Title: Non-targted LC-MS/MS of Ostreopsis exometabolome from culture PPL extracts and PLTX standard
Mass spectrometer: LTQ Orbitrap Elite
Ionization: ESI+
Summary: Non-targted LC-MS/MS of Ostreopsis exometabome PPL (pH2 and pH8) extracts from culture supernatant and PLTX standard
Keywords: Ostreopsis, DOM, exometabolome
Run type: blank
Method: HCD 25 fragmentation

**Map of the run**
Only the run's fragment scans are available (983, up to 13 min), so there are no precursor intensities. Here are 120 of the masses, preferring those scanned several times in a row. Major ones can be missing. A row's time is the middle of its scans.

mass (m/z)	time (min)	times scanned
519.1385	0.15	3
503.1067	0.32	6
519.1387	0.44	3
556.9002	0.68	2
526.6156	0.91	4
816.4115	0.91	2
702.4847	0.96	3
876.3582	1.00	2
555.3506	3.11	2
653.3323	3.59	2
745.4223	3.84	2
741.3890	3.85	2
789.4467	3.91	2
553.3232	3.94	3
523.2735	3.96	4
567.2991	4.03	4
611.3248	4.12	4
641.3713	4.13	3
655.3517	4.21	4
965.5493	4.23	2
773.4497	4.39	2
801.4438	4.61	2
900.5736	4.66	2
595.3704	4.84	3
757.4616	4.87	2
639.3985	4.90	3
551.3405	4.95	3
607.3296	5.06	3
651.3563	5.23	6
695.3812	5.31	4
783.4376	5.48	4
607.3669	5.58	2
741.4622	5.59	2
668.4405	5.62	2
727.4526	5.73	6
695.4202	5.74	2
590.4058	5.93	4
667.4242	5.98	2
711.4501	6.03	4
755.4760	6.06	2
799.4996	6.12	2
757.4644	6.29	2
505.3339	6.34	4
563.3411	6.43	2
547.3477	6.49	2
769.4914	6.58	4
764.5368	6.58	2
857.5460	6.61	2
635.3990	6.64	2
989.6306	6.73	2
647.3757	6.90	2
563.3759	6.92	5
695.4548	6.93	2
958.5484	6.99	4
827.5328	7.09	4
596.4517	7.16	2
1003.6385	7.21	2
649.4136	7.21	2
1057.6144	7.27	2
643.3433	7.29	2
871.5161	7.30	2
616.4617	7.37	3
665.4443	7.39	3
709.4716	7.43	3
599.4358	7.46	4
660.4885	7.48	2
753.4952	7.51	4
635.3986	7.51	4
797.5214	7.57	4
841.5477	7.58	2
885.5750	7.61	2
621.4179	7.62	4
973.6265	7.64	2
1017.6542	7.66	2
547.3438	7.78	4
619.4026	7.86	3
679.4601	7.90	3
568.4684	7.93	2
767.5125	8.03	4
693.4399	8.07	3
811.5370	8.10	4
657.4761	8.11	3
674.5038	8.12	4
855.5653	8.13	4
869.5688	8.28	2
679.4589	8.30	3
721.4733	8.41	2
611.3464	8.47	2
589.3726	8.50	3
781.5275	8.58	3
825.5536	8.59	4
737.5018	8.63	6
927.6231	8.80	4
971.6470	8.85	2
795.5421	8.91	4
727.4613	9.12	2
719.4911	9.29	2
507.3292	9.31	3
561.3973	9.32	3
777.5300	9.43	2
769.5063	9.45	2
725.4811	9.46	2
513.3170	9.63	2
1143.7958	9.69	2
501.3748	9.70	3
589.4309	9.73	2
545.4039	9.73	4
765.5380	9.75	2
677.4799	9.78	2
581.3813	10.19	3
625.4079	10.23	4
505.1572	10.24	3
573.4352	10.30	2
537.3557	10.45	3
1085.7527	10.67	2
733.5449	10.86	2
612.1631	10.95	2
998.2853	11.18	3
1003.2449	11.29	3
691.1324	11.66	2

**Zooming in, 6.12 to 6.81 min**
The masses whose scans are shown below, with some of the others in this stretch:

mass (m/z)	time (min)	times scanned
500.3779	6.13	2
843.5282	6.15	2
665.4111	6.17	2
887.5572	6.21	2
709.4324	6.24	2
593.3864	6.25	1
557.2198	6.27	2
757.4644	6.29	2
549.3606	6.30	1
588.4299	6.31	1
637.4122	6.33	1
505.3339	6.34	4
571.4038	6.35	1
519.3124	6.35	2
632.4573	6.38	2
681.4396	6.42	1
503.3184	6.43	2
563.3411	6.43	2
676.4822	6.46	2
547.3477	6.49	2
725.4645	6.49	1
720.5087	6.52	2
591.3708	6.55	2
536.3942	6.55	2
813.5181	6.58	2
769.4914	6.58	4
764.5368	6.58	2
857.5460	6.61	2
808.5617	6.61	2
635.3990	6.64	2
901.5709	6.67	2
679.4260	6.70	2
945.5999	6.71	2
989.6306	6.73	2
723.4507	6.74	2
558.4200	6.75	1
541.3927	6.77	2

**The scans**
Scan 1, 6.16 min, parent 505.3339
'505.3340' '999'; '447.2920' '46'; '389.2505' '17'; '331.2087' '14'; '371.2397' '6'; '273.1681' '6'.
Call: Tentatively PPG (8), CC(O)COC(C)COC(C)COC(C)COC(C)COC(C)COC(C)COC(C)CO (C24H50O9, [M+Na]+). Another ion of the same compound would help confirm this. Estimated probability 0.63.

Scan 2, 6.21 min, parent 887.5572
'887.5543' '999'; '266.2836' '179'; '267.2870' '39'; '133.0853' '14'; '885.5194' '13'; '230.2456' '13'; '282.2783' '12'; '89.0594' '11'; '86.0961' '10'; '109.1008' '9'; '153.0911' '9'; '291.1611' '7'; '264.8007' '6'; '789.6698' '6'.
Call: Low-mass fragments fit 89.0594 C4H9O2+, 86.0961 C5H12N+. Formula: undetermined. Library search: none.

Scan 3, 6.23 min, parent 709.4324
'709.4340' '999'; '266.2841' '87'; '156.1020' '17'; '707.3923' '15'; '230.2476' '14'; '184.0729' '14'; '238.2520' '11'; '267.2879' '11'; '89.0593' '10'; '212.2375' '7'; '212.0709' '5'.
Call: Low-mass fragments fit 156.1020 C8H14NO2+, 89.0593 C4H9O2+. Formula: undetermined. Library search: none.

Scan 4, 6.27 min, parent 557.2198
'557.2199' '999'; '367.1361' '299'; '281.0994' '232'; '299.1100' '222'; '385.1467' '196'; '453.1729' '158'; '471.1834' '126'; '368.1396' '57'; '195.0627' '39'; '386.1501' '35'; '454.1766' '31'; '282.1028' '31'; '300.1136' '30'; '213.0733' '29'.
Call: Fragments: 367.1361 C16H24NaO8+, 299.1100 C12H20NaO7+, 281.0994 C12H18NaO6+, 195.0627 C8H12NaO4+. [M+Na]+ of C24H38O13, probably CC(O)CC(=O)OC(C)CC(=O)OC(C)CC(=O)OC(C)CC(=O)OC(C)CC(=O)OC(C)CC(=O)O. Estimated probability 0.78.
Chance of each structure for C24H38O13 [M+Na]+: CC(O)CC(=O)OC(C)CC(=O)OC(C)CC(=O)OC(C)CC(=O)OC(C)CC(=O)OC(C)CC(=O)O: 0.78; none of these: 0.22

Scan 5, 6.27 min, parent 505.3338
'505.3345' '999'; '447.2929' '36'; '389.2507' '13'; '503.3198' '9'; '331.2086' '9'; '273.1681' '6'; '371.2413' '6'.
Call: Tentatively PPG (8), CC(O)COC(C)COC(C)COC(C)COC(C)COC(C)COC(C)COC(C)CO (C24H50O9, [M+Na]+). Another ion of the same compound would help confirm this. Estimated probability 0.62.

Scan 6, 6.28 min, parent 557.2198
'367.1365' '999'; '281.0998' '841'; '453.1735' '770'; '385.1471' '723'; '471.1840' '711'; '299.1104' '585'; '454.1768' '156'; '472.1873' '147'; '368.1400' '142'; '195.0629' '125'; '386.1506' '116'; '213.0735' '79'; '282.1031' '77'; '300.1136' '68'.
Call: Assigned ions: 299.1104 C12H20NaO7+, 281.0998 C12H18NaO6+, 213.0735 C8H14NaO5+, 195.0629 C8H12NaO4+. [M+Na]+ of C24H38O13, probably CC(O)CC(=O)OC(C)CC(=O)OC(C)CC(=O)OC(C)CC(=O)OC(C)CC(=O)OC(C)CC(=O)O. Estimated probability 0.78. Likely class: Carboxylic acids and derivatives.
Chance of each structure for C24H38O13 [M+Na]+: CC(O)CC(=O)OC(C)CC(=O)OC(C)CC(=O)OC(C)CC(=O)OC(C)CC(=O)OC(C)CC(=O)O: 0.78; none of these: 0.22

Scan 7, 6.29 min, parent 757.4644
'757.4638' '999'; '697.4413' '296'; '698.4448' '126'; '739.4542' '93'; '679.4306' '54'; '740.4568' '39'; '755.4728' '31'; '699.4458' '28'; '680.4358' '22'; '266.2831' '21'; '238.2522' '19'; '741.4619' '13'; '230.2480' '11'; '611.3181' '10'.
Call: Losses from the precursor: H2O to 739.4542, C2H4O2 to 697.4413. Formula: undetermined. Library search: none.

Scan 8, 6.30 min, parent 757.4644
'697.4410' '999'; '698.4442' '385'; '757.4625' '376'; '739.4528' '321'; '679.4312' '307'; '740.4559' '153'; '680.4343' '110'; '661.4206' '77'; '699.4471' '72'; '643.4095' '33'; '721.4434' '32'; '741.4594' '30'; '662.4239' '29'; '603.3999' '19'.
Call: Losses from the precursor: H2O to 739.4528, C2H4O2 to 697.4410. Formula: undetermined. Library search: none.

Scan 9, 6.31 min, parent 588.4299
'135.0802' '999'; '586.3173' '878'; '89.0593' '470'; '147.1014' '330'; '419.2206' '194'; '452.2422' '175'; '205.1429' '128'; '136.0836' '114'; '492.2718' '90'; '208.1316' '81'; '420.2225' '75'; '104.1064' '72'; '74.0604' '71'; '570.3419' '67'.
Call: Low-mass fragments fit 147.1014 C7H15O3+, 135.0802 C9H11O+, 104.1064 C5H14NO+, 89.0593 C4H9O2+, 74.0604 C3H8NO+. Formula: undetermined. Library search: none.

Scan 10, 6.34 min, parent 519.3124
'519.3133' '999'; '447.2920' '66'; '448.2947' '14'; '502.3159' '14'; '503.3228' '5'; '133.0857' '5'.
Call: Assigned ions: 447.2920 C21H44NaO8+, 133.0857 C6H13O3+. Ion C24H48NaO10+, likely [M+Na]+ of C24H48O10; structure open. Estimated probability 0.98.
Chance of each structure for C24H48O10 [M+Na]+: CCCCCCCOCCOCCOCCOCCOCCOCCOCCOCCC(=O)O: 0.22; CC(O)COC(C)COC(C)COC(C)COC(C)COC(C)COC(C)COCCC(=O)O: 0.09; none of these: 0.69

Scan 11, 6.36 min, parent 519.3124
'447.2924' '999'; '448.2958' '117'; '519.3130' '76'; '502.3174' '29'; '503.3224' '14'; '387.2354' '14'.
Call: Ion C24H48NaO10+, likely [M+Na]+ of C24H48O10; structure open. Estimated probability 0.98. Likely class: Carboxylic acids and derivatives.
Chance of each structure for C24H48O10 [M+Na]+: CCCCCCCOCCOCCOCCOCCOCCOCCOCCOCCC(=O)O: 0.22; CC(O)COC(C)COC(C)COC(C)COC(C)COC(C)COC(C)COCCC(=O)O: 0.09; none of these: 0.69

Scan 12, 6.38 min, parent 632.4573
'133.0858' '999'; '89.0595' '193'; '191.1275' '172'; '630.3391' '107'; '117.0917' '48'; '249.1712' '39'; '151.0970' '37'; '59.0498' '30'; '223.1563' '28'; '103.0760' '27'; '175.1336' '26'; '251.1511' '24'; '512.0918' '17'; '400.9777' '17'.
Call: Ion C30H66NO12+, likely [M+NH4]+ of C30H62O12; structure open. Estimated probability 0.87.
Chance of each structure for C30H62O12 [M+NH4]+: CC(CO)OCC(C)OCC(C)OCC(C)OCC(C)OCC(C)OCC(C)OCC(C)OCCOCCOCCO (in silico): 0.10; none of these: 0.90

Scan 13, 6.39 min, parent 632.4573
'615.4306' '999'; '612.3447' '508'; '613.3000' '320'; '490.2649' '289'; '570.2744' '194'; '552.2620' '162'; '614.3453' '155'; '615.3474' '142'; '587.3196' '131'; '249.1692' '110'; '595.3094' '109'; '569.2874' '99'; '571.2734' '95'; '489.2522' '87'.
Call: Losses from the precursor: NH3 to 615.4306. Best ion formula, uncertain: C30H66NO12+. A better scan would help confirm this. Much of the strong signal is not assigned to this ion.

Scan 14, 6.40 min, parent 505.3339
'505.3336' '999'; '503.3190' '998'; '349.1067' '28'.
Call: Best ion formula, uncertain: C24H50NaO9+. Another ion of the same compound would help confirm this.

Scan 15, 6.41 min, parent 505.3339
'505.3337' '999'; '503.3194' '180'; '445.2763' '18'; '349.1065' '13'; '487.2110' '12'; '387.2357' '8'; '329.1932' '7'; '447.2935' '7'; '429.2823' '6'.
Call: Best ion formula, uncertain: C24H50NaO9+. Another ion of the same compound would help confirm this.

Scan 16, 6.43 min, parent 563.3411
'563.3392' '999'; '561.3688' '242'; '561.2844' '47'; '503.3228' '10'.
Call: Best ion formula, uncertain: C26H52NaO11+. A better scan would help confirm this.

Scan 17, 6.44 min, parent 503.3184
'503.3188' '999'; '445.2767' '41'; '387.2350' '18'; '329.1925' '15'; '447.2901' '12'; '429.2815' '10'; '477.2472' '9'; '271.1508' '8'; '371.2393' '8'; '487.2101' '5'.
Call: Formula candidates: C30H47O4S+ 0.28; C24H48NaO9+ 0.24. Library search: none.

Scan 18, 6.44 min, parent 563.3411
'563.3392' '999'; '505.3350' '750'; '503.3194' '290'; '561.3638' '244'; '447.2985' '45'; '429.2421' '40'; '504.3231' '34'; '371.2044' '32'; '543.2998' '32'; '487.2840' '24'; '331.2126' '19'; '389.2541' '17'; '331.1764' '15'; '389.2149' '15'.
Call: Losses from the precursor: C2H4O2 to 503.3194. Ion C26H52NaO11+, likely [M+Na]+ of C26H52O11; structure open. A better scan would help confirm this. Estimated probability 0.75.
Chance of each structure for C26H52O11 [M+Na]+: CC(O)COC(C)COC(C)COC(C)COC(C)COC(C)COC(C)COC(C)COCC(=O)O (in silico): 0.07; CC(CO)OCC(C)OCC(C)OCC(C)OCC(C)OCC(C)OCC(C)OCC(C)OCC(=O)O (in silico): 0.05; none of these: 0.88

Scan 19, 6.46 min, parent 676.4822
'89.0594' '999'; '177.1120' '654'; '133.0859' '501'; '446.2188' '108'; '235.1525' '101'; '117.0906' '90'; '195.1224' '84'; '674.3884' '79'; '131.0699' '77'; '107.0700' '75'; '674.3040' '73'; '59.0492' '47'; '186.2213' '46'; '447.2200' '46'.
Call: Tentatively CCCCCCCCOCCOCCOCCOCCOCCOCCOCCOCCOCCOCCOCCOCCO (C32H66O13, [M+NH4]+). Estimated probability 0.66.
Chance of each structure for C32H66O13 [M+NH4]+: CCCCCCCCOCCOCCOCCOCCOCCOCCOCCOCCOCCOCCOCCOCCO: 0.66; none of these: 0.34

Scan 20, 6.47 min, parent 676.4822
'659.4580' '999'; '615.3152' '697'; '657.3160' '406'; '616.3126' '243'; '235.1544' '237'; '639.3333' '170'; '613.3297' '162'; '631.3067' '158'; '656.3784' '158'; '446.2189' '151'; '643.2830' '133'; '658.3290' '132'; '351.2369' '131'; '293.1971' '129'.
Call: Best ion formula, uncertain: C32H70NO13+. A better scan would help confirm this. Much of the strong signal is not assigned to this ion.

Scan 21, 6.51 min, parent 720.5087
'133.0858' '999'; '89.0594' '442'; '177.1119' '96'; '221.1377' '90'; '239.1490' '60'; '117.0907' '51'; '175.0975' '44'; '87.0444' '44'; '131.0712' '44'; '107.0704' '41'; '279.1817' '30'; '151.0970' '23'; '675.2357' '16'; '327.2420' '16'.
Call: Low-mass fragments fit 133.0858 C6H13O3+, 89.0594 C4H9O2+. Formula: undetermined. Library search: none.

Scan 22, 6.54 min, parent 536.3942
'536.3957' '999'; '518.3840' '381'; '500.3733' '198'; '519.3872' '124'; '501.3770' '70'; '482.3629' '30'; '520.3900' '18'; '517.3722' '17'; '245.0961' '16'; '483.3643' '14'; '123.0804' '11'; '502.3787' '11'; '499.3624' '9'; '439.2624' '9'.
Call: The ion is C31H54NO6+. Estimated probability 0.99.

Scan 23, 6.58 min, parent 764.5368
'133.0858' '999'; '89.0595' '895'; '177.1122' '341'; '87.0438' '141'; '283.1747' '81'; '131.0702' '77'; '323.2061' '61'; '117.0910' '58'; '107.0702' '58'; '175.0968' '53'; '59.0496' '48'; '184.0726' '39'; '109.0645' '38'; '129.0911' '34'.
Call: Fragment formulas: 177.1122 C8H17O4+, 133.0858 C6H13O3+, 89.0595 C4H9O2+, 87.0438 C4H7O2+. Best ion formula, uncertain: C36H78NO15+. Estimated probability 0.65.
Chance of each structure for C36H74O15 [M+NH4]+: CCCCCCCCOCCOCCOCCOCCOCCOCCOCCOCCOCCOCCOCCOCCOCCOCCO: 0.43; none of these: 0.57

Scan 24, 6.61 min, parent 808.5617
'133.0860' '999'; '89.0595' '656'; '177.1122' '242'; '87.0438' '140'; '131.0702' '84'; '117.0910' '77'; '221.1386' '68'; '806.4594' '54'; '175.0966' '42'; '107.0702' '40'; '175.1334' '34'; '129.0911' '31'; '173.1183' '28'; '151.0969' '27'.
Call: Assigned product ions: 177.1122 C8H17O4+, 133.0860 C6H13O3+, 89.0595 C4H9O2+. Best ion formula, uncertain: C38H82NO16+. Estimated probability 0.68.
Chance of each structure for C38H78O16 [M+NH4]+: OCCOCCOCCOCCOCCOCCOCCOCCCCCCCCCCOCCOCCOCCOCCOCCOCCOCCO (in silico): 0.12; CCCCCCCCOCCOCCOCCOCCOCCOCCOCCOCCOCCOCCOCCOCCOCCOCCOCCO: 0.11; none of these: 0.77

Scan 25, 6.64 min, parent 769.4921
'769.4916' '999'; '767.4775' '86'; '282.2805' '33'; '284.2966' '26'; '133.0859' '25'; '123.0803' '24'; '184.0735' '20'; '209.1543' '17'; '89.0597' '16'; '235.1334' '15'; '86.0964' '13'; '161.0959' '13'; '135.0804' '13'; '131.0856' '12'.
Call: Low-mass fragments fit 135.0804 C9H11O+, 133.0859 C6H13O3+, 123.0803 C8H11O+, 89.0597 C4H9O2+, 86.0964 C5H12N+. Formula: undetermined. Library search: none.

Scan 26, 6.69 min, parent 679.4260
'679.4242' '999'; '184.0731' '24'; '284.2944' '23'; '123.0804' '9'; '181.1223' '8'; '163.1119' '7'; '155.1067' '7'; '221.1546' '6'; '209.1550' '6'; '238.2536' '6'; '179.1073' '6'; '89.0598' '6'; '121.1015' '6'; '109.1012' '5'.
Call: Low-mass fragments fit 163.1119 C11H15O+, 155.1067 C9H15O2+, 123.0804 C8H11O+, 121.1015 C9H13+, 89.0598 C4H9O2+. Formula: undetermined. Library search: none.

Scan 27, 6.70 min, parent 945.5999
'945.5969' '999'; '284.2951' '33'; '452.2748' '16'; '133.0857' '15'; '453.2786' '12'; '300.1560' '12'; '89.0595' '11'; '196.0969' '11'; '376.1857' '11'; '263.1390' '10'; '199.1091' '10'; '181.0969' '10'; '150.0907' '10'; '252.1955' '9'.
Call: Low-mass fragments fit 133.0857 C6H13O3+, 89.0595 C4H9O2+. Formula: undetermined. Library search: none.

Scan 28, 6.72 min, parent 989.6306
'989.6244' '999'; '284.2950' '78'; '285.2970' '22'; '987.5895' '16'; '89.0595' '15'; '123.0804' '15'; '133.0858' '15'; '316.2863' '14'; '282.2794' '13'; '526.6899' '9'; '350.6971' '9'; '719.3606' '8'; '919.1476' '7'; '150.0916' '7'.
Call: Low-mass fragments fit 150.0916 C9H12NO+, 133.0858 C6H13O3+, 123.0804 C8H11O+, 89.0595 C4H9O2+. Formula: undetermined. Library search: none.

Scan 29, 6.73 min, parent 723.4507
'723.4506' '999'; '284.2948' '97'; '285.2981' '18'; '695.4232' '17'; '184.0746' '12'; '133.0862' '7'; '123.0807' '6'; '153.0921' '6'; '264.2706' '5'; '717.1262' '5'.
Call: Low-mass fragments fit 133.0862 C6H13O3+, 123.0807 C8H11O+. Formula: undetermined. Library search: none.

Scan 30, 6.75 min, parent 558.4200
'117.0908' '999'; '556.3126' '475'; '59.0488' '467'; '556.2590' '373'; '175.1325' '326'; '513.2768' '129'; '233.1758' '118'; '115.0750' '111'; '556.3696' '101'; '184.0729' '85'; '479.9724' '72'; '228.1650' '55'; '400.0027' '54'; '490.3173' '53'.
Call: Assigned product ions: 117.0908 C6H13O2+, 59.0488 C3H7O+. [M+NH4]+ of C27H56O10; a weak lead is PPG (9), CC(O)COC(C)COC(C)COC(C)COC(C)COC(C)COC(C)COC(C)COC(C)CO or something close to it. Estimated probability 0.58.
Chance of each structure for C27H56O10 [M+NH4]+: PPG (9), CC(O)COC(C)COC(C)COC(C)COC(C)COC(C)COC(C)COC(C)COC(C)CO: 0.21; none of these: 0.79

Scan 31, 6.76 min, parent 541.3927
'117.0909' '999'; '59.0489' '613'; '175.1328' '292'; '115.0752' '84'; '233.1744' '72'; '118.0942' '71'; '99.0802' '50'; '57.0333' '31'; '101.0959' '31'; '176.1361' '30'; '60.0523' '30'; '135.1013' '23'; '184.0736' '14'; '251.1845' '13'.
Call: Appears at about the same time as scan 30, and the two masses fit one molecule, C27H56O10, as [M+NH4]+ there and [M+H]+ here. Fragment formulas: 175.1328 C9H19O3+, 117.0909 C6H13O2+, 59.0489 C3H7O+. [M+H]+, C27H56O10, C(OC(C)COC(C)COC(C)COC(C)CO)C(C)OCC(C)OCC(C)OCC(C)OCC(C)O, PPG (9) [level 2]

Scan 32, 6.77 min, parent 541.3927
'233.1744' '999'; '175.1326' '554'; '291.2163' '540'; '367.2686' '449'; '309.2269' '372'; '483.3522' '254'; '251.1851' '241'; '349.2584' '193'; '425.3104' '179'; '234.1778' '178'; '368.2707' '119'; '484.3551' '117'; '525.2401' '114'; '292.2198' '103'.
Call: Comes out with scan 30, and together they fit one molecule, C27H56O10, as [M+NH4]+ there and [M+H]+ here. [M+H]+ of C27H56O10, probably PPG (9), CC(O)COC(C)COC(C)COC(C)COC(C)COC(C)COC(C)COC(C)COC(C)CO. Estimated probability 0.71.
Chance of each structure for C27H56O10 [M+H]+: PPG (9), CC(O)COC(C)COC(C)COC(C)COC(C)COC(C)COC(C)COC(C)COC(C)CO: 0.71; none of these: 0.29

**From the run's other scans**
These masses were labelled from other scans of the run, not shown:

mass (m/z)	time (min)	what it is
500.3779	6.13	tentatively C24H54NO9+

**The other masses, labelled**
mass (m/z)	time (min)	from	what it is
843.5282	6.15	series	probably a PEG-type polymer or detergent, in a series with steps of C2H4O
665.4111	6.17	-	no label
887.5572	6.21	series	probably a PEG-type polymer or detergent, in a series with steps of C2H4O
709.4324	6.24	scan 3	no label
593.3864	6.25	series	probably a PEG-type polymer or detergent, in a series with steps of C2H4O
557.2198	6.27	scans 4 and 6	likely CC(O)CC(=O)OC(C)CC(=O)OC(C)CC(=O)OC(C)CC(=O)OC(C)CC(=O)OC(C)CC(=O)O, C24H38O13 [M+Na]+, usually a lab contaminant
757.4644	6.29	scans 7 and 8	no label
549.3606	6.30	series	probably a PEG-type polymer or detergent, in a series with steps of C2H4O
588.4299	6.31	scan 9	no label
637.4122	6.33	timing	probably [M+Na]+ of the molecule that gives 632.4573 (C30H62O12)
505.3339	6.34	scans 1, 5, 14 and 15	tentatively PPG (8), C24H50O9 [M+Na]+, usually a lab contaminant
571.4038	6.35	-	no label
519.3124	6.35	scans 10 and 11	probably C24H48O10 [M+Na]+
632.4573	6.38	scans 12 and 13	probably C30H62O12 [M+NH4]+
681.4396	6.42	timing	probably [M+Na]+ of the molecule that gives 676.4822 (C32H66O13), usually a lab contaminant
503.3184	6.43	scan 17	no label
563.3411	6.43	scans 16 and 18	probably C26H52O11 [M+Na]+
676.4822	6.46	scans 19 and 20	tentatively CCCCCCCCOCCOCCOCCOCCOCCOCCOCCOCCOCCOCCOCCOCCO, C32H66O13 [M+NH4]+, usually a lab contaminant
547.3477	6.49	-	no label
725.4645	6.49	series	probably a PEG-type polymer or detergent, in a series with steps of C2H4O
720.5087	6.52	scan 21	no label
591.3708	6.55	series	probably a PEG-type polymer or detergent, in a series with steps of C2H4O
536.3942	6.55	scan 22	C31H54NO6+
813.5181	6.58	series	probably a PEG-type polymer or detergent, in a series with steps of C2H4O
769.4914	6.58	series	probably a PEG-type polymer or detergent, in a series with steps of C2H4O
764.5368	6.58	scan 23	tentatively C36H78NO15+
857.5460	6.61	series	probably a PEG-type polymer or detergent, in a series with steps of C2H4O
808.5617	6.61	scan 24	tentatively C38H82NO16+
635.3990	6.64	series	probably a PEG-type polymer or detergent, in a series with steps of C2H4O
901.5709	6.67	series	probably a PEG-type polymer or detergent, in a series with steps of C2H4O
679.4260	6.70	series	probably a PEG-type polymer or detergent, in a series with steps of C2H4O
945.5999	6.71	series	probably a PEG-type polymer or detergent, in a series with steps of C2H4O
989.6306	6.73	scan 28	no label
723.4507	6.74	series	probably a PEG-type polymer or detergent, in a series with steps of C2H4O
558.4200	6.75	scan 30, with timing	probably [M+NH4]+ of the molecule that gives 541.3927 (putatively PPG (9)), usually a lab contaminant
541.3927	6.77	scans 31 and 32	putatively PPG (9), C27H56O10 [M+H]+, usually a lab contaminant

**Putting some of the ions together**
- At 6.38 min, 2 masses probably come from one molecule, C30H62O12: 632.4573 [M+NH4]+ and 637.4122 [M+Na]+.
- At 6.46 min, 2 masses probably come from one molecule, tentatively CCCCCCCCOCCOCCOCCOCCOCCOCCOCCOCCOCCOCCOCCOCCO (C32H66O13), usually a lab contaminant: 676.4822 [M+NH4]+ and 681.4396 [M+Na]+.
- At 6.77 min, 2 masses probably come from one molecule, putatively PPG (9) (C27H56O10), usually a lab contaminant: 541.3927 [M+H]+ and 558.4200 [M+NH4]+.